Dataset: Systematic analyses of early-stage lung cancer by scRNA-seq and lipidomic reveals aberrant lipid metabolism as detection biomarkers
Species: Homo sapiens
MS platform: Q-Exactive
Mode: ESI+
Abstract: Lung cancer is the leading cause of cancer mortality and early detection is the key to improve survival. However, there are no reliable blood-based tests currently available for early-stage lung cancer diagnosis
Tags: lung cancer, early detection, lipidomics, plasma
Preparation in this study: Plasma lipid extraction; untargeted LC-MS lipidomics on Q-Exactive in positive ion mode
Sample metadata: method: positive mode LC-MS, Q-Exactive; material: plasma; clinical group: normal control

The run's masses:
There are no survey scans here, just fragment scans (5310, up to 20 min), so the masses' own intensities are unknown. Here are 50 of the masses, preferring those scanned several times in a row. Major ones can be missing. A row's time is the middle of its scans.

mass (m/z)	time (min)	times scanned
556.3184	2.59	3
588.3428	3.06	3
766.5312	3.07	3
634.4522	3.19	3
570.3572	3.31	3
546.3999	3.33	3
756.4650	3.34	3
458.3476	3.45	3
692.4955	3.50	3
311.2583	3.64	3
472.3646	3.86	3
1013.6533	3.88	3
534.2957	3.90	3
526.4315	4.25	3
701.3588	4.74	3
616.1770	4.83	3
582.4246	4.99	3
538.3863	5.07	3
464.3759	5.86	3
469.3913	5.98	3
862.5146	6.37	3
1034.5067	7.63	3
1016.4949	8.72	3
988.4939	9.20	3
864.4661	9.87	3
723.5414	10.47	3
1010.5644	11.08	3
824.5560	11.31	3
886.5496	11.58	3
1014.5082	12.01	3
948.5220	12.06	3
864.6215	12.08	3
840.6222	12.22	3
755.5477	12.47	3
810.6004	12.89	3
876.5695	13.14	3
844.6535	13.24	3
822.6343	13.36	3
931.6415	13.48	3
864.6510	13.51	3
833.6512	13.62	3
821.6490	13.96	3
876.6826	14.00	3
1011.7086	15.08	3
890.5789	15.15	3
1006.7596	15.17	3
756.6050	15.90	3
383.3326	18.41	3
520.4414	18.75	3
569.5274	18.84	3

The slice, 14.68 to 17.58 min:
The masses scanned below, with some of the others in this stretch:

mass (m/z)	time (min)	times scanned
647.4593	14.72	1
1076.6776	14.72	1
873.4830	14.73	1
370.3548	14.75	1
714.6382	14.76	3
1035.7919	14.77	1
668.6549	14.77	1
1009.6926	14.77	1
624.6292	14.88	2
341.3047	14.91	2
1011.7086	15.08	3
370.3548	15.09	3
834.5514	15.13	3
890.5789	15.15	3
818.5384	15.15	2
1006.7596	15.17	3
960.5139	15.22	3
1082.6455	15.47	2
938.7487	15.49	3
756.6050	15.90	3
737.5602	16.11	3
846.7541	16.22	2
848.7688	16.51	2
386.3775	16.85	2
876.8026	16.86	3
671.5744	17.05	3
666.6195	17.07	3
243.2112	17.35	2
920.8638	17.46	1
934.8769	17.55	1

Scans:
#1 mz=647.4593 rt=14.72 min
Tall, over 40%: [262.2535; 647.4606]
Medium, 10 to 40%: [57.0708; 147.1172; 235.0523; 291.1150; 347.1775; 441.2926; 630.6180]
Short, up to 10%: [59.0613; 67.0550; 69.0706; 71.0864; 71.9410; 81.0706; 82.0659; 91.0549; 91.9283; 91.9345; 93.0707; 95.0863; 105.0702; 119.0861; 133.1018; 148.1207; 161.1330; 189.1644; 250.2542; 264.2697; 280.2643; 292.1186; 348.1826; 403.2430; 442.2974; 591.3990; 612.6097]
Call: Ion C42H64O3P+, likely [M+H]+ of C42H63O3P; structure open.
Peak formulas, by exact mass: 647.4606 C42H64O3P+ (precursor); 591.3990 C38H56O3P+; 347.1775 C20H28O3P+; 291.1150 C16H20O3P+; 235.0523 C12H12O3P+; 189.1644 C14H21+; 161.1330 C12H17+; 147.1172 C11H15+; 133.1018 C10H13+; 119.0861 C9H11+; 95.0863 C7H11+; 91.0549 C7H7+; 81.0706 C6H9+; 67.0550 C5H7+; 57.0708 C4H9+

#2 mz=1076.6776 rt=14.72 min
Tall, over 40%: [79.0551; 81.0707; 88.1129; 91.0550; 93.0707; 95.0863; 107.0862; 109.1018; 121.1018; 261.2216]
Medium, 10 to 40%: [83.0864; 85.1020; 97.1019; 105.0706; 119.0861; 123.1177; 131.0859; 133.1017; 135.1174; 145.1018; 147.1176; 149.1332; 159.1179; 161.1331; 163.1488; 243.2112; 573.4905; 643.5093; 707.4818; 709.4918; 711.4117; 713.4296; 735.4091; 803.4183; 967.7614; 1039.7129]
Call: Small ions: 163.1488 C12H19+, 161.1331 C12H17+, 159.1179 C12H15+, 149.1332 C11H17+, 147.1176 C11H15+, 145.1018 C11H13+, 135.1174 C10H15+, 133.1017 C10H13+, 131.0859 C10H11+, 123.1177 C9H15+, 121.1018 C9H13+, 119.0861 C9H11+, 109.1018 C8H13+, 107.0862 C8H11+, 105.0706 C8H9+, 97.1019 C7H13+, 95.0863 C7H11+, 93.0707 C7H9+, 91.0550 C7H7+, 88.1129 C5H14N+, 85.1020 C6H13+, 83.0864 C6H11+, 81.0707 C6H9+, 79.0551 C6H7+. Commonly read as 91.0550 (benzyl or tropylium), though other structures fit. Formula: undetermined. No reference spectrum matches.

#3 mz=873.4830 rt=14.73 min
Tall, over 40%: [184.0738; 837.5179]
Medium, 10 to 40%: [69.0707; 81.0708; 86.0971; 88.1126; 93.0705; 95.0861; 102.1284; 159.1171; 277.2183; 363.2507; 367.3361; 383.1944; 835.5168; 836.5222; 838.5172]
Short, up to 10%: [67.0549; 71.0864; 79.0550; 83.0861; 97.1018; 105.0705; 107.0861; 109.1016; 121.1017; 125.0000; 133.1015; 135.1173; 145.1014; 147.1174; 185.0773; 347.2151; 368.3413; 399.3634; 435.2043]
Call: Small ions: 159.1171 C12H15+, 147.1174 C11H15+, 145.1014 C11H13+, 133.1015 C10H13+, 121.1017 C9H13+, 109.1016 C8H13+, 107.0861 C8H11+, 105.0705 C8H9+, 102.1284 C6H16N+, 97.1018 C7H13+, 95.0861 C7H11+, 93.0705 C7H9+, 88.1126 C5H14N+, 86.0971 C5H12N+, 83.0861 C6H11+, 81.0708 C6H9+, 79.0550 C6H7+, 71.0864 C5H11+, 69.0707 C5H9+, 67.0549 C5H7+. Formula: undetermined. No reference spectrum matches.

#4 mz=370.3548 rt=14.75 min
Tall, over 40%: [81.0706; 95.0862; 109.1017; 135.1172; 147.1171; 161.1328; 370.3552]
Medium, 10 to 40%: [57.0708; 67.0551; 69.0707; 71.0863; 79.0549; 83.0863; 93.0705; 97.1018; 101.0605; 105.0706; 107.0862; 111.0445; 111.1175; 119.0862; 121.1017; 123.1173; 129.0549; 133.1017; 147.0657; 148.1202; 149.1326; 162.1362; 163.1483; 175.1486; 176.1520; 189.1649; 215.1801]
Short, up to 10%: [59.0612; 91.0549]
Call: Ion formula C27H45+; adduct and structure open. Likely class: Steroids and steroid derivatives. The selected precursor is its M+1 isotope peak.

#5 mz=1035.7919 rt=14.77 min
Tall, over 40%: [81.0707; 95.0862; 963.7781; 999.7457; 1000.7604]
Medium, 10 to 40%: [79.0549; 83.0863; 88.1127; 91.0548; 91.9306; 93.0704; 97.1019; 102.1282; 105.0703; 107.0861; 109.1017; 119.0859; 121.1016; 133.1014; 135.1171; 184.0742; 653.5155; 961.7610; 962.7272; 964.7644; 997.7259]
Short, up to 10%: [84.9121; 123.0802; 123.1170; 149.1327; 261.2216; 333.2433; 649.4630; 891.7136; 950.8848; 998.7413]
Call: Neutral losses: H2O + NH3 to 1000.7604. Small ions: 149.1327 C11H17+, 135.1171 C10H15+, 133.1014 C10H13+, 123.1170 C9H15+, 121.1016 C9H13+, 119.0859 C9H11+, 109.1017 C8H13+, 107.0861 C8H11+, 105.0703 C8H9+, 102.1282 C6H16N+, 97.1019 C7H13+, 95.0862 C7H11+, 93.0704 C7H9+, 91.0548 C7H7+, 88.1127 C5H14N+, 83.0863 C6H11+, 81.0707 C6H9+, 79.0549 C6H7+. Commonly read as 91.0548 (benzyl or tropylium), though other structures fit. Formula: undetermined. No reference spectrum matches.

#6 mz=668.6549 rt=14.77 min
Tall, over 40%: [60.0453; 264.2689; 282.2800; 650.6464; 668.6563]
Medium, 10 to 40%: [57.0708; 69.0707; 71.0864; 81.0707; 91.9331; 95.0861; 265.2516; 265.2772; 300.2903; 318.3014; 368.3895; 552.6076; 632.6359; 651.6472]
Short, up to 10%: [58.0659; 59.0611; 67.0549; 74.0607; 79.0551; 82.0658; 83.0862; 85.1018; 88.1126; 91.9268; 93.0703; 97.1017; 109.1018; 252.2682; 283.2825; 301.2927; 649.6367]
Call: Likely the lipid Cer 42:0;O3 (C42H85NO4, [M+H]+).
Peak formulas, by exact mass: 668.6563 C42H86NO4+ (precursor); 650.6464 C42H84NO3+; 632.6359 C42H82NO2+; 552.6076 C37H78NO+; 368.3895 C24H50NO+; 318.3014 C18H40NO3+; 300.2903 C18H38NO2+; 282.2800 C18H36NO+; 264.2689 C18H34N+; 252.2682 C17H34N+; 109.1018 C8H13+; 97.1017 C7H13+; 95.0861 C7H11+; 88.1126 C5H14N+; 85.1018 C6H13+; 83.0862 C6H11+; 82.0658 C5H8N+; 81.0707 C6H9+; 71.0864 C5H11+; 69.0707 C5H9+; 67.0549 C5H7+; 60.0453 C2H6NO+; 57.0708 C4H9+

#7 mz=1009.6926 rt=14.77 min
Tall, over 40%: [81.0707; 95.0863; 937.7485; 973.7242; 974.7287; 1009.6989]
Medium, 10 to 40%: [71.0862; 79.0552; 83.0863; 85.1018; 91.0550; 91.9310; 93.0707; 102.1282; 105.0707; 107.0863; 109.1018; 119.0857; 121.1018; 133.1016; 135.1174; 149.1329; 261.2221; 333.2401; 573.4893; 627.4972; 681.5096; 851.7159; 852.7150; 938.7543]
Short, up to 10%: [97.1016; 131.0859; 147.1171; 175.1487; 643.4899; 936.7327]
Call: Neutral losses: HCl to 973.7242. Small ions: 149.1329 C11H17+, 147.1171 C11H15+, 135.1174 C10H15+, 133.1016 C10H13+, 131.0859 C10H11+, 121.1018 C9H13+, 119.0857 C9H11+, 109.1018 C8H13+, 107.0863 C8H11+, 105.0707 C8H9+, 102.1282 C6H16N+, 97.1016 C7H13+, 95.0863 C7H11+, 93.0707 C7H9+, 91.0550 C7H7+, 85.1018 C6H13+, 83.0863 C6H11+, 81.0707 C6H9+, 79.0552 C6H7+, 71.0862 C5H11+. Formula: undetermined. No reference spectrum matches.

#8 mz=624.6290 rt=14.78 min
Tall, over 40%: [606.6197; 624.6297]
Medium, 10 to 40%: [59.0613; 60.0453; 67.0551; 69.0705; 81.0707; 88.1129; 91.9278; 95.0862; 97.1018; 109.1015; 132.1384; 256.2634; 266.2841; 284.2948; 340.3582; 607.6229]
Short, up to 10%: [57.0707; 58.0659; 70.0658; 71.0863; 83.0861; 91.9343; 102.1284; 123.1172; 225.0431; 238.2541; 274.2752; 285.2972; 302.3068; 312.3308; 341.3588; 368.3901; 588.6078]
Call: Likely the lipid Cer 40:0;O2 (C40H81NO3, [M+H]+).
Peak formulas, by exact mass: 624.6297 C40H82NO3+ (precursor); 606.6197 C40H80NO2+; 340.3582 C22H46NO+; 284.2948 C18H38NO+; 266.2841 C18H36N+; 256.2634 C16H34NO+; 238.2541 C16H32N+; 132.1384 C7H18NO+; 109.1015 C8H13+; 97.1018 C7H13+; 95.0862 C7H11+; 88.1129 C5H14N+; 83.0861 C6H11+; 81.0707 C6H9+; 71.0863 C5H11+; 70.0658 C4H8N+; 69.0705 C5H9+; 67.0551 C5H7+; 60.0453 C2H6NO+; 57.0707 C4H9+

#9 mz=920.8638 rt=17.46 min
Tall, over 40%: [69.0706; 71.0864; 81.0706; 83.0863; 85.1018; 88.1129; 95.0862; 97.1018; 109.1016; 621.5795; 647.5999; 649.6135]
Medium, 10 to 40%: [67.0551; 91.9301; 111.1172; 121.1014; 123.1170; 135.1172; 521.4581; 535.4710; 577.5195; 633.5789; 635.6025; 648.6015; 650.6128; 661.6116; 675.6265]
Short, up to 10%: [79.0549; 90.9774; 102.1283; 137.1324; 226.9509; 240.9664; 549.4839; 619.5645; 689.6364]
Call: Ion formula C58H114NO6+; adduct and structure open. Likely class: Glycerolipids.
Peak formulas, by exact mass: 650.6128 C41H80NO4+; 649.6135 C42H81O4+; 647.5999 C42H79O4+; 635.6025 C41H79O4+; 577.5195 C37H69O4+; 521.4581 C33H61O4+; 137.1324 C10H17+; 135.1172 C10H15+; 123.1170 C9H15+; 121.1014 C9H13+; 111.1172 C8H15+; 109.1016 C8H13+; 97.1018 C7H13+; 95.0862 C7H11+; 85.1018 C6H13+; 83.0863 C6H11+; 81.0706 C6H9+; 79.0549 C6H7+; 71.0864 C5H11+; 69.0706 C5H9+; 67.0551 C5H7+

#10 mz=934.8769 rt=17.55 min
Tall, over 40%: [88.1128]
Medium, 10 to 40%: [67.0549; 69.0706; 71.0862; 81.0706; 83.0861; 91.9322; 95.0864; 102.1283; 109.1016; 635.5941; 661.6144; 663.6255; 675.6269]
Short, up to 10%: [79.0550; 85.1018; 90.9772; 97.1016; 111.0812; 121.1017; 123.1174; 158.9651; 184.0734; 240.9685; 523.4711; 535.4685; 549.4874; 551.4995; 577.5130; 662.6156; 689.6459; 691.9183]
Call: Ion formula C59H116NO6+; adduct and structure open.
Peak formulas, by exact mass: 689.6459 C45H85O4+; 661.6144 C43H81O4+; 549.4874 C35H65O4+; 123.1174 C9H15+; 121.1017 C9H13+; 109.1016 C8H13+; 97.1016 C7H13+; 95.0864 C7H11+; 85.1018 C6H13+; 83.0861 C6H11+; 81.0706 C6H9+; 71.0862 C5H11+; 69.0706 C5H9+; 67.0549 C5H7+

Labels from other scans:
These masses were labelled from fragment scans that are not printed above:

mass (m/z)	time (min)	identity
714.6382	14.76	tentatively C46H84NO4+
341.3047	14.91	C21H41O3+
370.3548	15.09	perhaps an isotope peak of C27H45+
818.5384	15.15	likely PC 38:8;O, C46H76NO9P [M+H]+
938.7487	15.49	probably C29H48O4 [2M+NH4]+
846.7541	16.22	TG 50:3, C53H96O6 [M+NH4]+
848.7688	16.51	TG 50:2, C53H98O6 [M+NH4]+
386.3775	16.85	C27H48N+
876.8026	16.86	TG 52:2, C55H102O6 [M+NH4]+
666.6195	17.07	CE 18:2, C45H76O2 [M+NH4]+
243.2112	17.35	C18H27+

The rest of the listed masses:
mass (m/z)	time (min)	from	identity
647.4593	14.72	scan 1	probably C42H63O3P [M+H]+
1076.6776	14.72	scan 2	unknown
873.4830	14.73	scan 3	unknown
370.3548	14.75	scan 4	perhaps an isotope peak of C27H45+
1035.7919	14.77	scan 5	unknown
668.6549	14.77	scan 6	likely Cer 42:0;O3, C42H85NO4 [M+H]+
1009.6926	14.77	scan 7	unknown
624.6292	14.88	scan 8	likely Cer 40:0;O2, C40H81NO3 [M+H]+
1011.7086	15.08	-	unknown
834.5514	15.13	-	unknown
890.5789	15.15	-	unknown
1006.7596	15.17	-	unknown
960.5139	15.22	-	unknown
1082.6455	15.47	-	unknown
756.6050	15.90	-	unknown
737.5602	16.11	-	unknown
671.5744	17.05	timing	probably [M+Na]+ of the molecule that gives 666.6195 (CE 18:2)
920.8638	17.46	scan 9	C58H114NO6+
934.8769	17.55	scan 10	C59H116NO6+

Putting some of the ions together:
- At 17.07 min, 2 masses probably come from one molecule, CE 18:2 (C45H76O2): 666.6195 [M+NH4]+ and 671.5744 [M+Na]+.